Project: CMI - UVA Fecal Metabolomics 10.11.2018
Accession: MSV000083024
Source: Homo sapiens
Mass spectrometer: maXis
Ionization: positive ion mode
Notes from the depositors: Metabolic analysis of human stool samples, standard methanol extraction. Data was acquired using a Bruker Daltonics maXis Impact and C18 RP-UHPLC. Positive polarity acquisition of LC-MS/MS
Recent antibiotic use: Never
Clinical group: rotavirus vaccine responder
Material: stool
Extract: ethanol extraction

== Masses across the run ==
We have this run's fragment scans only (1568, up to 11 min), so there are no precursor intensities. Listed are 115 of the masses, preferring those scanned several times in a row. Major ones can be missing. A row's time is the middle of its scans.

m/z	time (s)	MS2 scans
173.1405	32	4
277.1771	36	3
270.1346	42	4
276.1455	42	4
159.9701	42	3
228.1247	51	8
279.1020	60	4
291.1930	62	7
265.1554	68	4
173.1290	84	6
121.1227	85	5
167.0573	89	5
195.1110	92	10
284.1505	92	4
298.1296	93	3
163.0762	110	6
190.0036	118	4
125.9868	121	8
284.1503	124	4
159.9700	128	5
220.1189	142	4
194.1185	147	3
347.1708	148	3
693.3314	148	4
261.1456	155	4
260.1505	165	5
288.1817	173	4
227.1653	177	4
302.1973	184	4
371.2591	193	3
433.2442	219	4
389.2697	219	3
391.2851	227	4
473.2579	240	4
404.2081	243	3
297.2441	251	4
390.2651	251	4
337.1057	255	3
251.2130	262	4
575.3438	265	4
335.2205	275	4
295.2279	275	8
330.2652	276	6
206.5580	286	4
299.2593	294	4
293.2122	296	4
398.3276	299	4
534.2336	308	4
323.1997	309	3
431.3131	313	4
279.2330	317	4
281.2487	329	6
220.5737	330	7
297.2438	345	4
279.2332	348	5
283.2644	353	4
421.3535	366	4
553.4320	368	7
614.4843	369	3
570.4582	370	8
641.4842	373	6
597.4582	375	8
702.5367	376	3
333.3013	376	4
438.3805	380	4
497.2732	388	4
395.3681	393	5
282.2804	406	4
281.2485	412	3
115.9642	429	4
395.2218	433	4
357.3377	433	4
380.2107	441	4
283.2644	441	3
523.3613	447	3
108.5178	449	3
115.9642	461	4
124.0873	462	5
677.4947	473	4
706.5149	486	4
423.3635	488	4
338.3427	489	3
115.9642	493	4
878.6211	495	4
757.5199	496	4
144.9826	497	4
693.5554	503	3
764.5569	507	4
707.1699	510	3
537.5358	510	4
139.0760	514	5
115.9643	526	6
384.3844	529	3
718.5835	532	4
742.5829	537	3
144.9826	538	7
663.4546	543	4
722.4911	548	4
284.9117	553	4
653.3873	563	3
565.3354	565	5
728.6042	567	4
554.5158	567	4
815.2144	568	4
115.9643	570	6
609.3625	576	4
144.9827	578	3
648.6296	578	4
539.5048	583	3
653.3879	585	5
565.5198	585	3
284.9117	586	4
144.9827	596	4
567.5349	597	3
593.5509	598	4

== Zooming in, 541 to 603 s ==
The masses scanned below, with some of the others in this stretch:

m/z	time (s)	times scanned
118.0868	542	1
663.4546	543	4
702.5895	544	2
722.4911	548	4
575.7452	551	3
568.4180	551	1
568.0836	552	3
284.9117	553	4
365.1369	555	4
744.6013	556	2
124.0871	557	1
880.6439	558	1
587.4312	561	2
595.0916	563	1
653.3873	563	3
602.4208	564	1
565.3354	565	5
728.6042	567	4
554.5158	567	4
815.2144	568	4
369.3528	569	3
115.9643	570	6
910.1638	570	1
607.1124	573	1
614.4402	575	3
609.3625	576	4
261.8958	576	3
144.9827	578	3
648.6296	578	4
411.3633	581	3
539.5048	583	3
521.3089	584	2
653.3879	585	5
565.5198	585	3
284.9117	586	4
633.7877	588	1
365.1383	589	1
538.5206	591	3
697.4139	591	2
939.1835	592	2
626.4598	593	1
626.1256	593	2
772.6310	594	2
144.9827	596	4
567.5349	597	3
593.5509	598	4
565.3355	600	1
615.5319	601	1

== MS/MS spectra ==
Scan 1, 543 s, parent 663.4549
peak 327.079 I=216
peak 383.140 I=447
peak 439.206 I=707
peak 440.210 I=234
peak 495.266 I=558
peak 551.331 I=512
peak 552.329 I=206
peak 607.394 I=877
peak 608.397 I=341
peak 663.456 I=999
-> Formula C42H63O4P, ion [M+H]+. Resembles Tris(2,4-di-tert-butylphenyl)phosphate (CC(C)(C)c1ccc(OP(=O)(Oc2ccc(C(C)(C)C)cc2C(C)(C)C)Oc2ccc(C(C)(C)C)cc2C(C)(C)C)c(C(C)(C)C)c1) but not peak for peak; possibly an isomer.
Peaks: 663.456 C42H64O4P+ (precursor) | 607.394 C38H56O4P+ | 551.331 C34H48O4P+ | 495.266 C30H40O4P+ | 439.206 C26H32O4P+ | 383.140 C22H24O4P+ | 327.079 C18H16O4P+

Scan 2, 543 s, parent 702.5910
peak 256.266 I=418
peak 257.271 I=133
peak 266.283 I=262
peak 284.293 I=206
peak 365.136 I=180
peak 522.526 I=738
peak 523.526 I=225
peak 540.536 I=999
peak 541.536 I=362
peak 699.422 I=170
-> Probably HexCer 34:0;O2, C40H79NO8, as [M+H]+.
Peaks: 541.536 C38H69O+ | 540.536 C34H70NO3+ | 523.526 C38H67+ | 522.526 C34H68NO2+ | 256.266 C16H34NO+

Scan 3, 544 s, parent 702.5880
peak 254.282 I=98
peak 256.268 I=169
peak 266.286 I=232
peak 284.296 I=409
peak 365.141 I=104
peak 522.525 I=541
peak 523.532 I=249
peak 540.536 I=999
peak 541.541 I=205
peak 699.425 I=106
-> Probably HexCer 34:0;O2, C40H79NO8, as [M+H]+.
Peaks: 540.536 C34H70NO3+ | 522.525 C34H68NO2+ | 284.296 C18H38NO+ | 266.286 C18H36N+

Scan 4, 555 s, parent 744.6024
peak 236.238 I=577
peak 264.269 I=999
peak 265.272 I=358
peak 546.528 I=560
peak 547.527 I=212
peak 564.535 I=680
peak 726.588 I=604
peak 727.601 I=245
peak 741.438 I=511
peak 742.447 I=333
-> [M+H]+ of HexCer 36:1;O3, C42H81NO9.
Peaks: 726.588 C42H80NO8+ | 564.535 C36H70NO3+ | 547.527 C40H67+ | 546.528 C36H68NO2+ | 264.269 C18H34N+ | 236.238 C16H30N+

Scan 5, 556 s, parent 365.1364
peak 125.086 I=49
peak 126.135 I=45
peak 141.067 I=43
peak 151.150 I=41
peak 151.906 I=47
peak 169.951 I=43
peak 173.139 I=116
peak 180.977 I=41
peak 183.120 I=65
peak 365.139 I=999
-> Best ion formula, uncertain: C20H22NaO5+. A better scan would help confirm this.

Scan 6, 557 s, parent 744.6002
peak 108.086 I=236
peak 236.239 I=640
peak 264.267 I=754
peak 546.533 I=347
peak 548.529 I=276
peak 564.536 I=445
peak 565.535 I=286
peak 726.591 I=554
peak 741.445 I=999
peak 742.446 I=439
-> Ion formula C42H82NO9+; adduct and structure open.

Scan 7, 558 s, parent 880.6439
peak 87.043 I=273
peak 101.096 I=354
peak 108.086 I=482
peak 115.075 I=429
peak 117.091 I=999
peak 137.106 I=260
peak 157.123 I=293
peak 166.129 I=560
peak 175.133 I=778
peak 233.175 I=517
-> Low-mass fragments fit 157.123 C9H17O2+.

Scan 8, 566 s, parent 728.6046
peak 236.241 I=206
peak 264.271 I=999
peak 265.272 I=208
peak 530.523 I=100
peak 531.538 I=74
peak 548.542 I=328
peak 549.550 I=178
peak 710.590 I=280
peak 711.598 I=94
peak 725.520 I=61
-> Lipid: HexCer 18:1;O2/18:0 (C42H81NO8, [M+H]+).
Peaks: 548.542 C36H70NO2+ | 264.271 C18H34N+

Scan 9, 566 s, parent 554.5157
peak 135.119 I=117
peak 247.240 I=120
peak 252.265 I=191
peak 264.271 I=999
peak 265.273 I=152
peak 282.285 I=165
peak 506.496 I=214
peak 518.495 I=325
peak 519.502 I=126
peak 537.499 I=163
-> Probably Cer 34:1;O3, C34H67NO4, as [M+H]+.
Peaks: 518.495 C34H64NO2+ | 506.496 C33H64NO2+ | 264.271 C18H34N+

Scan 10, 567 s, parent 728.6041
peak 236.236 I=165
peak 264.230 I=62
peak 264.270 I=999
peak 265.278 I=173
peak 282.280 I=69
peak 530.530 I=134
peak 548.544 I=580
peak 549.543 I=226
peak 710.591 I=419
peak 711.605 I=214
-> [M+H]+ of HexCer 18:1;O2/18:0, C42H81NO8 (rule-based lipid annotation).
Peaks: 710.591 C42H80NO7+ | 549.543 C40H69+ | 548.544 C36H70NO2+ | 530.530 C36H68NO+ | 282.280 C18H36NO+ | 264.270 C18H34N+

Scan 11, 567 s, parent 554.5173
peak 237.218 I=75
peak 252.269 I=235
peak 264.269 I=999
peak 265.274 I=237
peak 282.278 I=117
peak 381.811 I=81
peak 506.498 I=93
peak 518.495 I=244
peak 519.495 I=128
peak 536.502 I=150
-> Likely formula C34H67NO4 ([M+H]+, ion C34H68NO4+).
Peaks: 536.502 C34H66NO3+ | 518.495 C34H64NO2+ | 264.269 C18H34N+ | 252.269 C17H34N+

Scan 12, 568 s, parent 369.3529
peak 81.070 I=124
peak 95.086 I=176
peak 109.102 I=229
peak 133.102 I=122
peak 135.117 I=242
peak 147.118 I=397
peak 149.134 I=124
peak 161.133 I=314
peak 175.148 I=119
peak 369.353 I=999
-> Ion formula C27H45+; adduct and structure open.
Peaks: 369.353 C27H45+ (precursor) | 175.148 C13H19+ | 161.133 C12H17+ | 147.118 C11H15+ | 135.117 C10H15+ | 133.102 C10H13+ | 109.102 C8H13+ | 95.086 C7H11+ | 81.070 C6H9+

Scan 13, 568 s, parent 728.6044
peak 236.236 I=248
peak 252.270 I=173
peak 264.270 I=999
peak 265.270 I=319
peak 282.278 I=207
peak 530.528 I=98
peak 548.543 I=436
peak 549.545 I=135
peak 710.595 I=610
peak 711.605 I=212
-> Lipid: HexCer 18:1;O2/18:0 (C42H81NO8, [M+H]+). Double-bond positions are not determined.
Peaks: 710.595 C42H80NO7+ | 548.543 C36H70NO2+ | 264.270 C18H34N+ | 252.270 C17H34N+

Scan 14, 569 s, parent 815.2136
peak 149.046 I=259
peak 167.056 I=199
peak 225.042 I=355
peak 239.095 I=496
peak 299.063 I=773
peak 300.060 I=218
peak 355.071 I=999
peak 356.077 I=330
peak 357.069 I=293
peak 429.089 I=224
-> Reads as siloxane background ion.

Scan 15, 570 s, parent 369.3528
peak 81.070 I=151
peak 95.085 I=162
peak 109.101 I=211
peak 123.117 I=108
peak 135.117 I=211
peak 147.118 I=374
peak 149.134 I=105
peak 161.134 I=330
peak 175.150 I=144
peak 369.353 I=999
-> Ion formula C27H45+; adduct and structure open. Class: Steroids and steroid derivatives.
Peaks: 369.353 C27H45+ (precursor) | 161.134 C12H17+ | 149.134 C11H17+ | 147.118 C11H15+ | 135.117 C10H15+ | 123.117 C9H15+ | 109.101 C8H13+ | 95.085 C7H11+ | 81.070 C6H9+

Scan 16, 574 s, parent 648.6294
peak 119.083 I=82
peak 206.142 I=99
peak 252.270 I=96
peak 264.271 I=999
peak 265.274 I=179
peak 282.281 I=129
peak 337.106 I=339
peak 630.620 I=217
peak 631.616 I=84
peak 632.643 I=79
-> ceramide; Cer 18:1;O2/24:1; C42H81NO3; [M+H]+.
Peaks: 630.620 C42H80NO2+ | 282.281 C18H36NO+ | 264.271 C18H34N+ | 252.270 C17H34N+

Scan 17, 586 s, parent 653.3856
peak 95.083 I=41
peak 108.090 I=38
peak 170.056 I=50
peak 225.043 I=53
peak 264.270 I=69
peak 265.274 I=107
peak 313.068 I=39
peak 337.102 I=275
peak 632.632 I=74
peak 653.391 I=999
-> Low-mass fragments fit 170.056 C6H8N3O3+.

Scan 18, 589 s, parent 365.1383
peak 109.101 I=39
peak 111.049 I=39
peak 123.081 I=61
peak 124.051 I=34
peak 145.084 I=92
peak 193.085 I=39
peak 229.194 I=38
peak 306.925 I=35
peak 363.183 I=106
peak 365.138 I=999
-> Best ion formula, uncertain: C20H22NaO5+. A better scan would help confirm this.

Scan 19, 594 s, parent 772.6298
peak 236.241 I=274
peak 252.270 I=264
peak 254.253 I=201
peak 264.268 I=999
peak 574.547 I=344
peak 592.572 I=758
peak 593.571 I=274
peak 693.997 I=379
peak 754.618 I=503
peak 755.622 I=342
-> Likely formula C44H85NO9 ([M+H]+, ion C44H86NO9+).
Peaks: 754.618 C44H84NO8+ | 593.571 C42H73O+ | 574.547 C42H70+• | 264.268 C18H34N+ | 252.270 C17H34N+

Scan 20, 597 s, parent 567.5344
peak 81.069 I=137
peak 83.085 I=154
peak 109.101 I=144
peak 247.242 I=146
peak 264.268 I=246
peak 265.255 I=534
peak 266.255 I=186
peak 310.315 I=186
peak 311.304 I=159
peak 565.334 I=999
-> Ion formula C36H71O4+; adduct and structure open. A better scan would help confirm this. Much of the strong signal is not assigned to this ion.

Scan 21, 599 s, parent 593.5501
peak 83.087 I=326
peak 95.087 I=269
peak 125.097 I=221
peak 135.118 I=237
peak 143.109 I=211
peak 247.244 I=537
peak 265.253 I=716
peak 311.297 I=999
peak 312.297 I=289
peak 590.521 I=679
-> Best ion formula, uncertain: C38H73O4+.

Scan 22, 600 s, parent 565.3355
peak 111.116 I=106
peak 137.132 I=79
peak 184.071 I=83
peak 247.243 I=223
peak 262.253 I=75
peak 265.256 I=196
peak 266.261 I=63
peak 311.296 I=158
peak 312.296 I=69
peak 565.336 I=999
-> Low-mass fragments fit 137.132 C10H17+, 111.116 C8H15+.

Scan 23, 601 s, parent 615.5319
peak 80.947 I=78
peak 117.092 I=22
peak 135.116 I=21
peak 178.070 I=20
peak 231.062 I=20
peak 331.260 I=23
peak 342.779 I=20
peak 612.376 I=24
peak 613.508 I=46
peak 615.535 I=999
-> Best ion formula, uncertain: C38H72NaO4+. This ion alone may not settle the call.

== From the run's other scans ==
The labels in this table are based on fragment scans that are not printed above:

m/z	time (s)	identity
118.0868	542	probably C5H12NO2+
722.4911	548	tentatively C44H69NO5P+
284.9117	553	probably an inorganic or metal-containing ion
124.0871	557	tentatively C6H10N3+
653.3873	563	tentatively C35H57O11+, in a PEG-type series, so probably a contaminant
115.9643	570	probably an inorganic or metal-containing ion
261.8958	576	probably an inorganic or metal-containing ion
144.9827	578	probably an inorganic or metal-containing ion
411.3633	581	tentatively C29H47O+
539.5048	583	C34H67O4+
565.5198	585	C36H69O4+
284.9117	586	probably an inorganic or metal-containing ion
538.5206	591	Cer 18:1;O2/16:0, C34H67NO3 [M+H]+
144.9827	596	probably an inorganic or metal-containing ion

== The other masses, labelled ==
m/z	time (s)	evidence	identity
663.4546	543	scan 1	tentatively Tris(2,4-di-tert-butylphenyl)phosphate or an isomer, C42H63O4P [M+H]+, usually a lab contaminant
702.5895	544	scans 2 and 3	likely HexCer 34:0;O2, C40H79NO8 [M+H]+
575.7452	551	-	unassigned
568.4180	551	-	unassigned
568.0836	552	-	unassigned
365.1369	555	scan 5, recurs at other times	tentatively C20H22NaO5+ (perhaps background, or a peak's tail)
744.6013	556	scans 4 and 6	HexCer 36:1;O3, C42H81NO9 [M+H]+
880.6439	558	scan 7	unassigned
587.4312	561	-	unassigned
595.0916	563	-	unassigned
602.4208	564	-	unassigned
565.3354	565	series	probably an ethoxylated polymer, one of a series with steps of C2H4O
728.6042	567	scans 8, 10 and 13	HexCer 18:1;O2/18:0, C42H81NO8 [M+H]+
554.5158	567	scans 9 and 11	likely Cer 34:1;O3, C34H67NO4 [M+H]+
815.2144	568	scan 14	probably a siloxane background ion
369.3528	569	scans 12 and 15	C27H45+
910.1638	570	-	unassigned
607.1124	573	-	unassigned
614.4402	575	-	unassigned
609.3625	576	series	probably an ethoxylated polymer, one of a series with steps of C2H4O
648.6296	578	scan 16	Cer 18:1;O2/24:1, C42H81NO3 [M+H]+
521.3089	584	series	probably an ethoxylated polymer, one of a series with steps of C2H4O
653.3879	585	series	probably an ethoxylated polymer, one of a series with steps of C2H4O
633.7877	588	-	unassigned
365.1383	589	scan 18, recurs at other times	tentatively C20H22NaO5+ (perhaps background, or a peak's tail)
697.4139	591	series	probably an ethoxylated polymer, one of a series with steps of C2H4O
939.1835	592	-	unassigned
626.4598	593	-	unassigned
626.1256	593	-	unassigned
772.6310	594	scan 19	probably C44H85NO9 [M+H]+
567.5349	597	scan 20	probably C36H71O4+ (the spectrum may be mixed)
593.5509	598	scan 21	tentatively C38H73O4+
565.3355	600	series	probably an ethoxylated polymer, one of a series with steps of C2H4O
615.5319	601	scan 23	tentatively C38H72NaO4+